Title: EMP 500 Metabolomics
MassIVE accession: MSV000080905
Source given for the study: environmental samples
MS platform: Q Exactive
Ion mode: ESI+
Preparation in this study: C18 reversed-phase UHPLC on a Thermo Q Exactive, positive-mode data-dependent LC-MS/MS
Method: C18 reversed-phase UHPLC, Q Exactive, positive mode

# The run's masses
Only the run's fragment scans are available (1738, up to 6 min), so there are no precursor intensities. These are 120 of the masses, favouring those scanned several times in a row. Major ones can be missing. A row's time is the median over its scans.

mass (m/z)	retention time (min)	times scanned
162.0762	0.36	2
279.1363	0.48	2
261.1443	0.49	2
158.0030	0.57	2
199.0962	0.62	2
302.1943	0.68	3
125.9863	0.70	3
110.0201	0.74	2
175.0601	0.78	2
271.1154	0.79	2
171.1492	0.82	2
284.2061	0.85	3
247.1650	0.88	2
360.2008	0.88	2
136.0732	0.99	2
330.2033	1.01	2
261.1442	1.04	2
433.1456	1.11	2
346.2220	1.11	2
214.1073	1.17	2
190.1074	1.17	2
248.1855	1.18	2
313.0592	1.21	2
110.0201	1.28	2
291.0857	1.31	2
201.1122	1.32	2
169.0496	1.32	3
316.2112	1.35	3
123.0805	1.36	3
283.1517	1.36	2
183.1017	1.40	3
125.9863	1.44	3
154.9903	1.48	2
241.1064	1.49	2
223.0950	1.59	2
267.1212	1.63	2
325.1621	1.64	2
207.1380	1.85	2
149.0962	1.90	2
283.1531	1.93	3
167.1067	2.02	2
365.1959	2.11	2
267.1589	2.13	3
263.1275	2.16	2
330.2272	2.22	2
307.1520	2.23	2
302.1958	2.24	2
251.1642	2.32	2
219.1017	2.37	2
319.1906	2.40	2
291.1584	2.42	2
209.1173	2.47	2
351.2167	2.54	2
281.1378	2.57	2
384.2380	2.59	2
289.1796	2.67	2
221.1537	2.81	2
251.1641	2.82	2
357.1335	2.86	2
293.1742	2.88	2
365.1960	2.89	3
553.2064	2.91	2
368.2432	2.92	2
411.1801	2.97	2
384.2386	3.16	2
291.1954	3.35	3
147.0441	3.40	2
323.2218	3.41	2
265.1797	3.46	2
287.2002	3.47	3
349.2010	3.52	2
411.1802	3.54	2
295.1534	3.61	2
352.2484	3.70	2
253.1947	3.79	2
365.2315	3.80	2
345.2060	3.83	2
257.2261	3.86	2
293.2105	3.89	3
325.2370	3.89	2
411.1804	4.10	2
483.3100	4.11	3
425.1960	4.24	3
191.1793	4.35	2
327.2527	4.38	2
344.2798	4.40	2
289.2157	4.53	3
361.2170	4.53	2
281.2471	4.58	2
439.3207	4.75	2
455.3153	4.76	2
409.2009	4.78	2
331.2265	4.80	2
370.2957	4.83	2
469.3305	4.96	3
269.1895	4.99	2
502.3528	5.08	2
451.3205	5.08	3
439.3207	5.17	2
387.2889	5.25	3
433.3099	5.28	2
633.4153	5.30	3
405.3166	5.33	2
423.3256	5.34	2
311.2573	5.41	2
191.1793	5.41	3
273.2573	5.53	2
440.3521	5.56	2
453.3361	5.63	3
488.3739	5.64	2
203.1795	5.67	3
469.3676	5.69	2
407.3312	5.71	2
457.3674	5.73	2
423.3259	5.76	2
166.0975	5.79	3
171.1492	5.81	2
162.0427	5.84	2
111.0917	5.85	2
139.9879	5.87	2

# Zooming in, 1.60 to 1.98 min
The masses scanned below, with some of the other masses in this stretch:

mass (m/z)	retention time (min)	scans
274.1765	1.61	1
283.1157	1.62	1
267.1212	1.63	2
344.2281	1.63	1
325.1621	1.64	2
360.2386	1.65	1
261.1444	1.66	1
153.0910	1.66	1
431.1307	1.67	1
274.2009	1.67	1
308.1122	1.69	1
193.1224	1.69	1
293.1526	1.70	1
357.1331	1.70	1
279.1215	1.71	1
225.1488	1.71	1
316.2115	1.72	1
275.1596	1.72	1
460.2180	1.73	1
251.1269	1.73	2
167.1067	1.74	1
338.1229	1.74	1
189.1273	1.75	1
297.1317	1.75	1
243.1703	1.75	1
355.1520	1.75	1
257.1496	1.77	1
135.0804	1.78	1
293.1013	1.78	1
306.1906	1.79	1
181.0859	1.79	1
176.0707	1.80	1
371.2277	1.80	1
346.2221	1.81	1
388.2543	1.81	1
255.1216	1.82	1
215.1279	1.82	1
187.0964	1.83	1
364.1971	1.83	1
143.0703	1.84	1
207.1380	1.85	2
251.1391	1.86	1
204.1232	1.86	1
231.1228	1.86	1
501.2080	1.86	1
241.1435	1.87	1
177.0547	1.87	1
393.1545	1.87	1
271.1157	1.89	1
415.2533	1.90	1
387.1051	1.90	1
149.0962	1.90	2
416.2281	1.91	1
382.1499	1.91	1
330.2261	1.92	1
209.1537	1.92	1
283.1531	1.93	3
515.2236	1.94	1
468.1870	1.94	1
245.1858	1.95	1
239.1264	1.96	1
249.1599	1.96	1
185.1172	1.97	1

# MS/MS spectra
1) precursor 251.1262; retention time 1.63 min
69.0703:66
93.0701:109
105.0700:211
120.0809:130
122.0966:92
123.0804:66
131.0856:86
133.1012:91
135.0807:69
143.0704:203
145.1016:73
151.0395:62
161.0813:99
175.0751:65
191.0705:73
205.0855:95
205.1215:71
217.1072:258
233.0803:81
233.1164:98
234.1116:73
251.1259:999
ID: Losses from the precursor: H2O to 233.1164, CH2O2 to 205.1215, C2H6O to 205.0855. By mass alone: 143.0704 C7H11O3+, 135.0807 C9H11O+, 122.0966 C8H12N+, 120.0809 C8H10N+, 105.0700 C8H9+, 93.0701 C7H9+, 69.0703 C5H9+.

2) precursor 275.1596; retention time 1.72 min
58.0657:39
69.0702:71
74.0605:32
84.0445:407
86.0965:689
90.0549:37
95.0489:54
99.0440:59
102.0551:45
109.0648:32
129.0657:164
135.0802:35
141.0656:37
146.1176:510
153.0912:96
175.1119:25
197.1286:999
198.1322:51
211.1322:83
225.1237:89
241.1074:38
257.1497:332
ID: Likely formula C12H22N2O5 ([M+H]+, ion C12H23N2O5+). Class: Carboxylic acids and derivatives.
Peak assignments: m/z 69.0702 C5H9+; m/z 84.0445 C4H6NO+; m/z 86.0965 C5H12N+; m/z 95.0489 C6H7O+; m/z 99.0440 C5H7O2+; m/z 102.0551 C4H8NO2+; m/z 129.0657 C5H9N2O2+; m/z 146.1176 C7H16NO2+; m/z 153.0912 C9H13O2+; m/z 197.1286 C10H17N2O2+ loss of C2H6O3; m/z 225.1237 C11H17N2O3+; m/z 257.1497 C12H21N2O4+ loss of H2O
Possible structures for C12H22N2O5 [M+H]+ (probability): 0.18 COC(=O)C(CC(C)C)NC(=O)C(N)CCC(=O)O (in silico); 0.82 something else

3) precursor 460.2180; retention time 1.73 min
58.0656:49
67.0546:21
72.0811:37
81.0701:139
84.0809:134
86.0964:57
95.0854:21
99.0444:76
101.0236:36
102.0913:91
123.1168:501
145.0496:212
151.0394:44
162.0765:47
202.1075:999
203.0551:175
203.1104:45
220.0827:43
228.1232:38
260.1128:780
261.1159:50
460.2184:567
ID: Ion formula probably C21H34NO10+.
Peak assignments: m/z 58.0656 C3H8N+; m/z 81.0701 C6H9+; m/z 84.0809 C5H10N+; m/z 86.0964 C5H12N+; m/z 99.0444 C5H7O2+; m/z 102.0913 C5H12NO+; m/z 145.0496 C6H9O4+; m/z 151.0394 C8H7O3+; m/z 162.0765 C6H12NO4+; m/z 202.1075 C9H16NO4+; m/z 203.0551 C8H11O6+; m/z 220.0827 C8H14NO6+; m/z 260.1128 C11H18NO6+; m/z 460.2184 C21H34NO10+ (precursor)
Possible structures for C21H33NO10 [M+H]+ (probability): 0.11 CC1(C)CC(OC(=O)CCC(=O)O)CC(C)(C)N1CCOC(=O)CCC(=O)OCC(=O)O (in silico); 0.89 something else

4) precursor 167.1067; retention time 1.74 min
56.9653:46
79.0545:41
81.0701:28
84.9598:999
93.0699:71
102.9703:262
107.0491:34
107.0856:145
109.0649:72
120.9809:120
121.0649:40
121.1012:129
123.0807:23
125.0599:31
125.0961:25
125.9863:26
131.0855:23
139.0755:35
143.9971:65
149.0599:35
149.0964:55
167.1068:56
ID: Likely formula C10H14O2 ([M+H]+, ion C10H15O2+). Some main peaks are unassigned, so the spectrum may be mixed.

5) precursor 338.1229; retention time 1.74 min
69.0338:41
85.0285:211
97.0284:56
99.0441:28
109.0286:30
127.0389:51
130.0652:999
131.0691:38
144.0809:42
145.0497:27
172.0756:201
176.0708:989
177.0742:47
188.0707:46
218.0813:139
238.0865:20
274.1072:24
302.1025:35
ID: Composition C16H20NO7+; not identified further.
Peak assignments: m/z 69.0338 C4H5O+; m/z 85.0285 C4H5O2+; m/z 97.0284 C5H5O2+; m/z 127.0389 C6H7O3+; m/z 130.0652 C9H8N+; m/z 144.0809 C10H10N+; m/z 172.0756 C11H10NO+; m/z 176.0708 C10H10NO2+; m/z 188.0707 C11H10NO2+; m/z 218.0813 C12H12NO3+

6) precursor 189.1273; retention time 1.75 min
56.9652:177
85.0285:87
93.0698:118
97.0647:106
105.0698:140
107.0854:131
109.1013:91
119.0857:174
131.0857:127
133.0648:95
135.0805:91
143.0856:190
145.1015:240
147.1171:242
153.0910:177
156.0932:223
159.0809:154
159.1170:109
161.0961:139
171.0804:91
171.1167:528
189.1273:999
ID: Composition C13H17O+; not identified further.
Peak assignments: m/z 93.0698 C7H9+ loss of C6H8O; m/z 97.0647 C6H9O+ loss of C7H8; m/z 105.0698 C8H9+ loss of C5H8O; m/z 107.0854 C8H11+ loss of C5H6O; m/z 109.1013 C8H13+ loss of C5H4O; m/z 119.0857 C9H11+ loss of C4H6O; m/z 133.0648 C9H9O+ loss of C4H8; m/z 135.0805 C9H11O+ loss of C4H6; m/z 143.0856 C11H11+ loss of C2H6O; m/z 156.0932 C12H12+•; m/z 159.0809 C11H11O+ loss of C2H6; m/z 161.0961 C11H13O+ loss of C2H4; m/z 171.1167 C13H15+ loss of H2O; m/z 189.1273 C13H17O+ (precursor)

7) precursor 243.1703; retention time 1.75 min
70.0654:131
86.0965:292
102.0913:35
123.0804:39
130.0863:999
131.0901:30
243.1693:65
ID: Likely formula C12H22N2O3 ([M+H]+, ion C12H23N2O3+). Class: Carboxylic acids and derivatives.
Peak assignments: m/z 70.0654 C4H8N+; m/z 86.0965 C5H12N+; m/z 130.0863 C6H12NO2+; m/z 243.1693 C12H23N2O3+ (precursor)

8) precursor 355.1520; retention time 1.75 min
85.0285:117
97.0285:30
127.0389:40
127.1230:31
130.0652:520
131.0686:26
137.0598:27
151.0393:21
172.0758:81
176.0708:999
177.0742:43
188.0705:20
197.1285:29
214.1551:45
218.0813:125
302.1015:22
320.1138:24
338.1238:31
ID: Likely formula C16H22N2O7 ([M+H]+, ion C16H23N2O7+).
Peak assignments: m/z 85.0285 C4H5O2+; m/z 127.0389 C6H7O3+; m/z 130.0652 C9H8N+; m/z 172.0758 C11H10NO+; m/z 176.0708 C10H10NO2+; m/z 218.0813 C12H12NO3+

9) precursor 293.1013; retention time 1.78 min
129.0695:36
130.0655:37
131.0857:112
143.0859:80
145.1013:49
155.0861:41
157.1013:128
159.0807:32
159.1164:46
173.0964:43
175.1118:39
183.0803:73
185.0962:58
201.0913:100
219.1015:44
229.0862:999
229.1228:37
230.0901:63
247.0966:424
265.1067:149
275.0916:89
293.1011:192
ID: Composition C15H17O6+; not identified further.
Peak assignments: m/z 143.0859 C11H11+; m/z 155.0861 C12H11+; m/z 157.1013 C12H13+; m/z 173.0964 C12H13O+; m/z 183.0803 C13H11O+; m/z 185.0962 C13H13O+; m/z 201.0913 C13H13O2+ loss of C2H4O4; m/z 219.1015 C13H15O3+ loss of C2H2O3; m/z 229.0862 C14H13O3+ loss of CH2O2 + H2O; m/z 247.0966 C14H15O4+ loss of CH2O2; m/z 265.1067 C14H17O5+ loss of CO; m/z 275.0916 C15H15O5+ loss of H2O; m/z 293.1011 C15H17O6+ (precursor)

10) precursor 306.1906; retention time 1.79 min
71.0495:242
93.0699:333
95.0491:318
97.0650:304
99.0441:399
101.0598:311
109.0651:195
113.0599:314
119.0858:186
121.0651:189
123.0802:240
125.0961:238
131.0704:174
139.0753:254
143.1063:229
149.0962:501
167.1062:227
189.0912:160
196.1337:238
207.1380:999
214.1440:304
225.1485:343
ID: Composition C14H28NO6+; not identified further.
Peak assignments: m/z 71.0495 C4H7O+; m/z 93.0699 C7H9+; m/z 95.0491 C6H7O+; m/z 97.0650 C6H9O+; m/z 99.0441 C5H7O2+; m/z 101.0598 C5H9O2+; m/z 109.0651 C7H9O+; m/z 113.0599 C6H9O2+; m/z 119.0858 C9H11+; m/z 121.0651 C8H9O+; m/z 123.0802 C8H11O+; m/z 125.0961 C8H13O+; m/z 131.0704 C6H11O3+; m/z 139.0753 C8H11O2+; m/z 143.1063 C8H15O2+; m/z 149.0962 C10H13O+; m/z 167.1062 C10H15O2+; m/z 189.0912 C12H13O2+; m/z 196.1337 C11H18NO2+; m/z 207.1380 C13H19O2+; m/z 214.1440 C11H20NO3+ loss of C3H8O3; m/z 225.1485 C13H21O3+

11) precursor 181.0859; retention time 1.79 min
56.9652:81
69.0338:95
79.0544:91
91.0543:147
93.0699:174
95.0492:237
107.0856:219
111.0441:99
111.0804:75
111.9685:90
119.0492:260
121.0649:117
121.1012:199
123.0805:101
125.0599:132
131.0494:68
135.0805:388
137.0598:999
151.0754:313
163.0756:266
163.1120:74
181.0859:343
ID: Composition C10H13O3+; not identified further.
Peak assignments: m/z 69.0338 C4H5O+; m/z 79.0544 C6H7+; m/z 91.0543 C7H7+ loss of C3H6O3; m/z 93.0699 C7H9+ loss of C3H4O3; m/z 95.0492 C6H7O+ loss of C4H6O2; m/z 107.0856 C8H11+ loss of C2H2O3; m/z 111.0441 C6H7O2+ loss of C4H6O; m/z 111.0804 C7H11O+ loss of C3H2O2; m/z 119.0492 C8H7O+ loss of C2H6O2; m/z 121.0649 C8H9O+ loss of C2H4O2; m/z 123.0805 C8H11O+ loss of C2H2O2; m/z 125.0599 C7H9O2+ loss of C3H4O; m/z 131.0494 C9H7O+; m/z 135.0805 C9H11O+ loss of CH2O2; m/z 137.0598 C8H9O2+ loss of C2H4O; m/z 151.0754 C9H11O2+ loss of CH2O; m/z 163.0756 C10H11O2+ loss of H2O; m/z 181.0859 C10H13O3+ (precursor)

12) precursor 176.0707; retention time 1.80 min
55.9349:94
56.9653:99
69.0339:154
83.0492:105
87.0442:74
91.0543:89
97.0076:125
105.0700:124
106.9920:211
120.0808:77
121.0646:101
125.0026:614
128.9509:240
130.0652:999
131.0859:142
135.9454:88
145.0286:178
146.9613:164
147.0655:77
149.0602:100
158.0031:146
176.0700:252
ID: Likely formula C10H9NO2 ([M+H]+, ion C10H10NO2+).
Peak assignments: m/z 69.0339 C4H5O+; m/z 83.0492 C5H7O+ loss of C5H3NO; m/z 87.0442 C4H7O2+ loss of C6H3N; m/z 91.0543 C7H7+ loss of C3H3NO2; m/z 105.0700 C8H9+ loss of C2HNO2; m/z 120.0808 C8H10N+ loss of C2O2; m/z 121.0646 C8H9O+ loss of C2HNO; m/z 130.0652 C9H8N+ loss of CH2O2; m/z 145.0286 C9H5O2+ loss of CH5N; m/z 149.0602 C9H9O2+ loss of HCN; m/z 176.0700 C10H10NO2+ (precursor)
Possible structures for C10H9NO2 [M+H]+ (probability): 0.07 5-Hydroxyindoleacetaldehyde, O=CCc1c[nH]c2ccc(O)cc12; 0.05 Indole-3-acetic acid, O=C(O)Cc1c[nH]c2ccccc12; 0.88 something else

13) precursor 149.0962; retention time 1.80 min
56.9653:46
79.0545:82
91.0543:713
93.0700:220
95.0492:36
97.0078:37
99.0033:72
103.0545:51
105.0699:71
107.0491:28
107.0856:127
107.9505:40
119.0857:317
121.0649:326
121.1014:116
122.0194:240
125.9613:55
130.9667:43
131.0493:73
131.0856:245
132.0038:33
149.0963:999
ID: Composition C10H13O+; not identified further.
Peak assignments: m/z 79.0545 C6H7+ loss of C4H6O; m/z 91.0543 C7H7+ loss of C3H6O; m/z 93.0700 C7H9+ loss of C3H4O; m/z 95.0492 C6H7O+ loss of C4H6; m/z 103.0545 C8H7+ loss of C2H6O; m/z 105.0699 C8H9+ loss of C2H4O; m/z 107.0856 C8H11+ loss of C2H2O; m/z 119.0857 C9H11+ loss of CH2O; m/z 121.0649 C8H9O+ loss of C2H4; m/z 149.0963 C10H13O+ (precursor)

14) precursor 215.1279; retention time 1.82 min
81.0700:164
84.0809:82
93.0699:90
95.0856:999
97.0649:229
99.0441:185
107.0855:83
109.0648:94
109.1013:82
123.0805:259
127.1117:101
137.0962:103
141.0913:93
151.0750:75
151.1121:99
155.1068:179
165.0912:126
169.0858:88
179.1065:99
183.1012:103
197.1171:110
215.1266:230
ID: Composition C11H19O4+; not identified further.
Peak assignments: m/z 81.0700 C6H9+; m/z 93.0699 C7H9+; m/z 95.0856 C7H11+; m/z 97.0649 C6H9O+; m/z 99.0441 C5H7O2+; m/z 107.0855 C8H11+; m/z 109.0648 C7H9O+; m/z 109.1013 C8H13+; m/z 123.0805 C8H11O+ loss of C3H8O3; m/z 127.1117 C8H15O+ loss of C3H4O3; m/z 137.0962 C9H13O+ loss of C2H6O3; m/z 141.0913 C8H13O2+ loss of C3H6O2; m/z 151.0750 C9H11O2+; m/z 151.1121 C10H15O+ loss of CH2O2 + H2O; m/z 155.1068 C9H15O2+ loss of C2H4O2; m/z 165.0912 C10H13O2+; m/z 169.0858 C9H13O3+ loss of C2H6O; m/z 179.1065 C11H15O2+ loss of 2 H2O; m/z 183.1012 C10H15O3+ loss of CH4O; m/z 197.1171 C11H17O3+ loss of H2O; m/z 215.1266 C11H19O4+ (precursor)

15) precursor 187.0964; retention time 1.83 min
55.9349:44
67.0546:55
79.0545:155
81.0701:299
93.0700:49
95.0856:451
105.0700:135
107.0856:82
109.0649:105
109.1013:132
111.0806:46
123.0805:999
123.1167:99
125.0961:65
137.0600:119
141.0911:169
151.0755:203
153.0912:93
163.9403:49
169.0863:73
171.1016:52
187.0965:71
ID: Composition C9H15O4+; not identified further.
Peak assignments: m/z 67.0546 C5H7+; m/z 79.0545 C6H7+; m/z 81.0701 C6H9+; m/z 93.0700 C7H9+ loss of C2H6O4; m/z 95.0856 C7H11+ loss of C2H4O4; m/z 105.0700 C8H9+; m/z 107.0856 C8H11+ loss of CH4O4; m/z 109.0649 C7H9O+ loss of C2H6O3; m/z 109.1013 C8H13+ loss of CH2O4; m/z 111.0806 C7H11O+ loss of C2H4O3; m/z 123.0805 C8H11O+ loss of CH2O2 + H2O; m/z 125.0961 C8H13O+ loss of CH2O3; m/z 137.0600 C8H9O2+; m/z 141.0911 C8H13O2+ loss of CH2O2; m/z 151.0755 C9H11O2+ loss of 2 H2O; m/z 169.0863 C9H13O3+ loss of H2O; m/z 187.0965 C9H15O4+ (precursor)

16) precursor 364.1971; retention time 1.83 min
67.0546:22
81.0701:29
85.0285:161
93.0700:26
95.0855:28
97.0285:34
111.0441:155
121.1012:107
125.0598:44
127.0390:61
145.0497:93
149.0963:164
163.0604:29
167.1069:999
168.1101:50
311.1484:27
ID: Likely formula C16H26O8 ([M+NH4]+, ion C16H30NO8+).
Peak assignments: m/z 85.0285 C4H5O2+; m/z 111.0441 C6H7O2+; m/z 125.0598 C7H9O2+; m/z 127.0390 C6H7O3+; m/z 145.0497 C6H9O4+; m/z 149.0963 C10H13O+; m/z 167.1069 C10H15O2+

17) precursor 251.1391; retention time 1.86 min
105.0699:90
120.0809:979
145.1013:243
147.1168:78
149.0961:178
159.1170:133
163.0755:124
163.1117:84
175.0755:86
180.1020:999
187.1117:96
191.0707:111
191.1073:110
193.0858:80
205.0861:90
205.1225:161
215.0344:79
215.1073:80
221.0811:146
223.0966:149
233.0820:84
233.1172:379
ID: Ion formula probably C13H19N2O3+. The call may need more than this one scan.
Peak assignments: m/z 105.0699 C8H9+; m/z 120.0809 C8H10N+; m/z 149.0961 C10H13O+; m/z 163.0755 C10H11O2+ loss of C3H8N2O; m/z 163.1117 C11H15O+ loss of C2H4N2O2; m/z 175.0755 C11H11O2+ loss of C2H8N2O; m/z 180.1020 C10H14NO2+ loss of C3H5NO; m/z 191.0707 C11H11O3+ loss of C2H8N2; m/z 191.1073 C12H15O2+ loss of CH4N2O; m/z 193.0858 C11H13O3+ loss of C2H6N2; m/z 205.0861 C12H13O3+ loss of CH6N2

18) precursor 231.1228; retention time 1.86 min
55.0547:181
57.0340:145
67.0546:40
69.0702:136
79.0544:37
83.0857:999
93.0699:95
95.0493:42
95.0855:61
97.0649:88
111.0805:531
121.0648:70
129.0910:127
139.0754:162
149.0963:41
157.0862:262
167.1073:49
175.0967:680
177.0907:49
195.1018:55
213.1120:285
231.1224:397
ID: Likely formula C11H18O5 ([M+H]+, ion C11H19O5+).
Peak assignments: m/z 55.0547 C4H7+; m/z 57.0340 C3H5O+; m/z 67.0546 C5H7+; m/z 69.0702 C5H9+; m/z 83.0857 C6H11+; m/z 93.0699 C7H9+; m/z 95.0493 C6H7O+; m/z 95.0855 C7H11+; m/z 97.0649 C6H9O+; m/z 111.0805 C7H11O+; m/z 121.0648 C8H9O+; m/z 129.0910 C7H13O2+; m/z 139.0754 C8H11O2+ loss of C3H8O3; m/z 149.0963 C10H13O+; m/z 157.0862 C8H13O3+ loss of C3H6O2; m/z 167.1073 C10H15O2+ loss of CH2O2 + H2O; m/z 175.0967 C8H15O4+ loss of C3H4O; m/z 177.0907 C11H13O2+ loss of 3 H2O; m/z 195.1018 C11H15O3+ loss of 2 H2O; m/z 213.1120 C11H17O4+ loss of H2O; m/z 231.1224 C11H19O5+ (precursor)
Possible structures for C11H18O5 [M+H]+ (probability): 0.28 8-(oxiran-2-ylmethoxy)-8-oxooctanoic acid, O=C(O)CCCCCCC(=O)OCC1CO1; 0.72 something else

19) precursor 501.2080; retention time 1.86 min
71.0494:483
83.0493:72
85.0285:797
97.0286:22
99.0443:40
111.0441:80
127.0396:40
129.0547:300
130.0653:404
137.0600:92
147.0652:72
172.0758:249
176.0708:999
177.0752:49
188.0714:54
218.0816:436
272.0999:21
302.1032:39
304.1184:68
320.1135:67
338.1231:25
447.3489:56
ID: Level 3: related to the [M+NH4]+ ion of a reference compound, O=C(O)Cc1cn(C2OC(CO)C(O)C(O)C2OC2OC(CO)C(O)C(O)C2O)c2ccccc12, with -O (-15.9949 Da). Ion C22H33N2O11+, neutral C22H29NO11. The scaffold is a hypothesis.
Peak assignments: m/z 71.0494 C4H7O+; m/z 83.0493 C5H7O+; m/z 85.0285 C4H5O2+; m/z 97.0286 C5H5O2+; m/z 99.0443 C5H7O2+; m/z 111.0441 C6H7O2+; m/z 127.0396 C6H7O3+; m/z 129.0547 C6H9O3+; m/z 130.0653 C9H8N+; m/z 147.0652 C6H11O4+; m/z 172.0758 C11H10NO+; m/z 176.0708 C10H10NO2+; m/z 188.0714 C11H10NO2+; m/z 218.0816 C12H12NO3+; m/z 304.1184 C16H18NO5+; m/z 320.1135 C16H18NO6+; m/z 338.1231 C16H20NO7+

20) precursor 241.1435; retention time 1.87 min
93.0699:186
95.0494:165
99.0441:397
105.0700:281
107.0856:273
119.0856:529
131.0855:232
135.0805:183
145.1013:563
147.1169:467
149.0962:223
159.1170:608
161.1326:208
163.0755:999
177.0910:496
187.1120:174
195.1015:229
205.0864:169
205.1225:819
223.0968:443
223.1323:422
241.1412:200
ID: Likely formula C13H20O4 ([M+H]+, ion C13H21O4+).
Peak assignments: m/z 93.0699 C7H9+; m/z 95.0494 C6H7O+; m/z 99.0441 C5H7O2+; m/z 105.0700 C8H9+; m/z 107.0856 C8H11+; m/z 119.0856 C9H11+; m/z 135.0805 C9H11O+; m/z 149.0962 C10H13O+ loss of C3H8O3; m/z 161.1326 C12H17+ loss of CH4O4; m/z 163.0755 C10H11O2+; m/z 177.0910 C11H13O2+; m/z 187.1120 C13H15O+ loss of 3 H2O; m/z 195.1015 C11H15O3+ loss of C2H6O; m/z 205.1225 C13H17O2+ loss of 2 H2O; m/z 223.1323 C13H19O3+ loss of H2O; m/z 241.1412 C13H21O4+ (precursor)

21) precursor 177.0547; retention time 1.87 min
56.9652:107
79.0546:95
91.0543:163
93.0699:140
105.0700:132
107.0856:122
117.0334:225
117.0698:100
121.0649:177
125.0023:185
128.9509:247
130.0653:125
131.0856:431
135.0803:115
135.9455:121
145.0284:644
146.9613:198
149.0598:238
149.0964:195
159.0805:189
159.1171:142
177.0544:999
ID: Composition C10H9O3+; not identified further.

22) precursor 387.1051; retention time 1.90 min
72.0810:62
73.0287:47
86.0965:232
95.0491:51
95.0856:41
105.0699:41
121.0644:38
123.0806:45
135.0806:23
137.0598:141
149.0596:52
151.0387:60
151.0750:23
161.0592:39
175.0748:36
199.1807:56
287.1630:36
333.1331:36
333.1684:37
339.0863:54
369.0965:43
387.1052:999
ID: By mass alone: 135.0806 C9H11O+, 123.0806 C8H11O+, 105.0699 C8H9+, 95.0856 C7H11+, 86.0965 C5H12N+, 73.0287 C3H5O2+, 72.0810 C4H10N+.

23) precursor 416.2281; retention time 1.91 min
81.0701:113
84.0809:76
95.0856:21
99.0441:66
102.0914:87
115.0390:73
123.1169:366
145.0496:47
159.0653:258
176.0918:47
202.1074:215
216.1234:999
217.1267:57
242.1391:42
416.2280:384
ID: Likely formula C20H33NO8 ([M+H]+, ion C20H34NO8+).
Peak assignments: m/z 81.0701 C6H9+; m/z 84.0809 C5H10N+; m/z 99.0441 C5H7O2+; m/z 102.0914 C5H12NO+; m/z 115.0390 C5H7O3+; m/z 145.0496 C6H9O4+; m/z 159.0653 C7H11O4+; m/z 176.0918 C7H14NO4+; m/z 202.1074 C9H16NO4+; m/z 216.1234 C10H18NO4+; m/z 242.1391 C12H20NO4+; m/z 416.2280 C20H34NO8+ (precursor)

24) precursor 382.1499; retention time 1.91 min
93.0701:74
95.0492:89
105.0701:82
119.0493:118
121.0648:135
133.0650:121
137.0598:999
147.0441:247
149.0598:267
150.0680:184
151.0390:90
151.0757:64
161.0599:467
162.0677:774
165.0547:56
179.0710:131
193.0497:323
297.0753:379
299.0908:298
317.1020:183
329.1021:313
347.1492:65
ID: Tentatively guaiacylglycerol-beta-vanillic acid ether, COc1cc(C(O)C(CO)Oc2ccc(C(=O)O)cc2OC)ccc1O (C18H20O8, [M+NH4]+).
Peak assignments: m/z 93.0701 C7H9+; m/z 95.0492 C6H7O+; m/z 105.0701 C8H9+; m/z 119.0493 C8H7O+; m/z 121.0648 C8H9O+; m/z 133.0650 C9H9O+; m/z 137.0598 C8H9O2+; m/z 147.0441 C9H7O2+; m/z 149.0598 C9H9O2+; m/z 150.0680 C9H10O2+•; m/z 151.0390 C8H7O3+; m/z 151.0757 C9H11O2+; m/z 161.0599 C10H9O2+; m/z 162.0677 C10H10O2+•; m/z 165.0547 C9H9O3+; m/z 179.0710 C10H11O3+; m/z 193.0497 C10H9O4+; m/z 297.0753 C17H13O5+; m/z 299.0908 C17H15O5+; m/z 317.1020 C17H17O6+; m/z 329.1021 C18H17O6+ loss of 2 H2O + NH3
Possible structures for C18H20O8 [M+NH4]+ (probability): 0.51 guaiacylglycerol-beta-vanillic acid ether, COc1cc(C(O)C(CO)Oc2ccc(C(=O)O)cc2OC)ccc1O; 0.07 COc1cc(C(=O)O)ccc1Oc1ccc(C(O)C(O)CO)cc1OC; 0.42 something else

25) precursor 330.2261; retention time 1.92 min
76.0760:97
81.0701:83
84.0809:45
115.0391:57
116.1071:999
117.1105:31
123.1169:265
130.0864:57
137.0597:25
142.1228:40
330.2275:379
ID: Likely formula C17H31NO5 ([M+H]+, ion C17H32NO5+). Class: Fatty Acyls.
Peak assignments: m/z 76.0760 C3H10NO+; m/z 81.0701 C6H9+; m/z 84.0809 C5H10N+; m/z 115.0391 C5H7O3+; m/z 116.1071 C6H14NO+; m/z 130.0864 C6H12NO2+; m/z 330.2275 C17H32NO5+ (precursor)
Possible structures for C17H31NO5 [M+H]+ (probability): 0.09 COCCN1C(C)(C)CC(OC(=O)CCCC(=O)O)CC1(C)C (in silico); 0.06 COCCN1C(C)(C)CC(OC(=O)CCC(=O)OC)CC1(C)C (in silico); 0.85 something else

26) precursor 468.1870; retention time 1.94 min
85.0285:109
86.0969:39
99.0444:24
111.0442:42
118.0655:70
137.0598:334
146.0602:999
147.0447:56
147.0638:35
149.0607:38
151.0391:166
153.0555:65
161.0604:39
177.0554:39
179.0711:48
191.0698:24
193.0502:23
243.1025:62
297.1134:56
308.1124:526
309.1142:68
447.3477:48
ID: By mass alone: 153.0555 C8H9O3+, 118.0655 C8H8N+, 85.0285 C4H5O2+.

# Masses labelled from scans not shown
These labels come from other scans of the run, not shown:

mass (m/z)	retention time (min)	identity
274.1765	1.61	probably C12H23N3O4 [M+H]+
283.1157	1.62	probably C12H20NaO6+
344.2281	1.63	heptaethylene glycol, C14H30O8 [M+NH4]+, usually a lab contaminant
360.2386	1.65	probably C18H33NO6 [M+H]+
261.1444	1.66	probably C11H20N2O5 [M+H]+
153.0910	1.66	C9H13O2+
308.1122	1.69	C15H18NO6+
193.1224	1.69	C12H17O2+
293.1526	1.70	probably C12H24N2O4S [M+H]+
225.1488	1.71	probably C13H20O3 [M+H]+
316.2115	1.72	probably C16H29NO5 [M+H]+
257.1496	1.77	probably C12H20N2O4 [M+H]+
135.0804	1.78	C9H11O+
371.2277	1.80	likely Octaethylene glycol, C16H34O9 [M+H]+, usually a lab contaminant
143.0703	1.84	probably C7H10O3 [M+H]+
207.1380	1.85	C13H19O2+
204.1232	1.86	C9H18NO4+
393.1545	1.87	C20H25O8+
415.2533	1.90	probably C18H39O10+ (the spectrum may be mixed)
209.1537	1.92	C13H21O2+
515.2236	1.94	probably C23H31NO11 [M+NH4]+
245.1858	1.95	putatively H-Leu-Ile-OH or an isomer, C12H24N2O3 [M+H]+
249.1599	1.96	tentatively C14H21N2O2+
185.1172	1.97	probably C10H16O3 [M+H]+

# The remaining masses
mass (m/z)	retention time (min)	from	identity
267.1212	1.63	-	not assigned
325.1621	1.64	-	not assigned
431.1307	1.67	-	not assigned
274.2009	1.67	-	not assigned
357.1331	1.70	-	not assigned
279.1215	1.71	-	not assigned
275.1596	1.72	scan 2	probably C12H22N2O5 [M+H]+
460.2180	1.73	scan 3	tentatively C21H34NO10+
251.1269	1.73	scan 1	not assigned
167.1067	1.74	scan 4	probably C10H14O2 [M+H]+ (the spectrum may be mixed)
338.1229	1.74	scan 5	C16H20NO7+
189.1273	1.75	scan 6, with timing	probably [M+H-2H2O]+ of the molecule that gives 225.1488 (C13H20O3)
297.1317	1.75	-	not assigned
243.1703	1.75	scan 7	probably C12H22N2O3 [M+H]+
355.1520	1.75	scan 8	probably C16H22N2O7 [M+H]+
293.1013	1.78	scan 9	C15H17O6+
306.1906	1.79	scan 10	C14H28NO6+
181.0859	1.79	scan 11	C10H13O3+
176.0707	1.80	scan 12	probably C10H9NO2 [M+H]+
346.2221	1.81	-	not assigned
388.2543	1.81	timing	probably [M+NH4]+ of the molecule that gives 371.2277 (likely Octaethylene glycol), usually a lab contaminant
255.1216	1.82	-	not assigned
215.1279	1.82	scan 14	C11H19O4+
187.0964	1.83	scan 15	C9H15O4+
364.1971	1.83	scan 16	probably C16H26O8 [M+NH4]+
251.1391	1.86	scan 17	tentatively C13H19N2O3+
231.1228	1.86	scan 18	probably C11H18O5 [M+H]+
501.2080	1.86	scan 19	probably C22H29NO11 [M+NH4]+
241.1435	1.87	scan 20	probably C13H20O4 [M+H]+
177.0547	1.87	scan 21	probably C10H9O3+
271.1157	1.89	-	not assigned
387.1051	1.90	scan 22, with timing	probably [M+Na]+ of the molecule that gives 382.1499 (tentatively guaiacylglycerol-beta-vanillic acid ether)
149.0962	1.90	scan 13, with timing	probably [M+H-2H2O]+ of the molecule that gives 185.1172 (C10H16O3)
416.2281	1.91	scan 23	probably C20H33NO8 [M+H]+
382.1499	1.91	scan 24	tentatively guaiacylglycerol-beta-vanillic acid ether, C18H20O8 [M+NH4]+
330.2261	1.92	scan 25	probably C17H31NO5 [M+H]+
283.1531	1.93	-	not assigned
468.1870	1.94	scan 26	not assigned
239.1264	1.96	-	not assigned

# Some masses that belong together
- At 1.71 min, 2 masses probably come from one molecule, C13H20O3: 225.1488 [M+H]+ and 189.1273 [M+H-2H2O]+.
- At 1.80 min, 2 masses probably come from one molecule, likely Octaethylene glycol (C16H34O9), usually a lab contaminant: 371.2277 [M+H]+ and 388.2543 [M+NH4]+.
- At 1.91 min, 2 masses probably come from one molecule, tentatively guaiacylglycerol-beta-vanillic acid ether (C18H20O8): 382.1499 [M+NH4]+ and 387.1051 [M+Na]+.
- At 1.97 min, 2 masses probably come from one molecule, C10H16O3: 185.1172 [M+H]+ and 149.0962 [M+H-2H2O]+.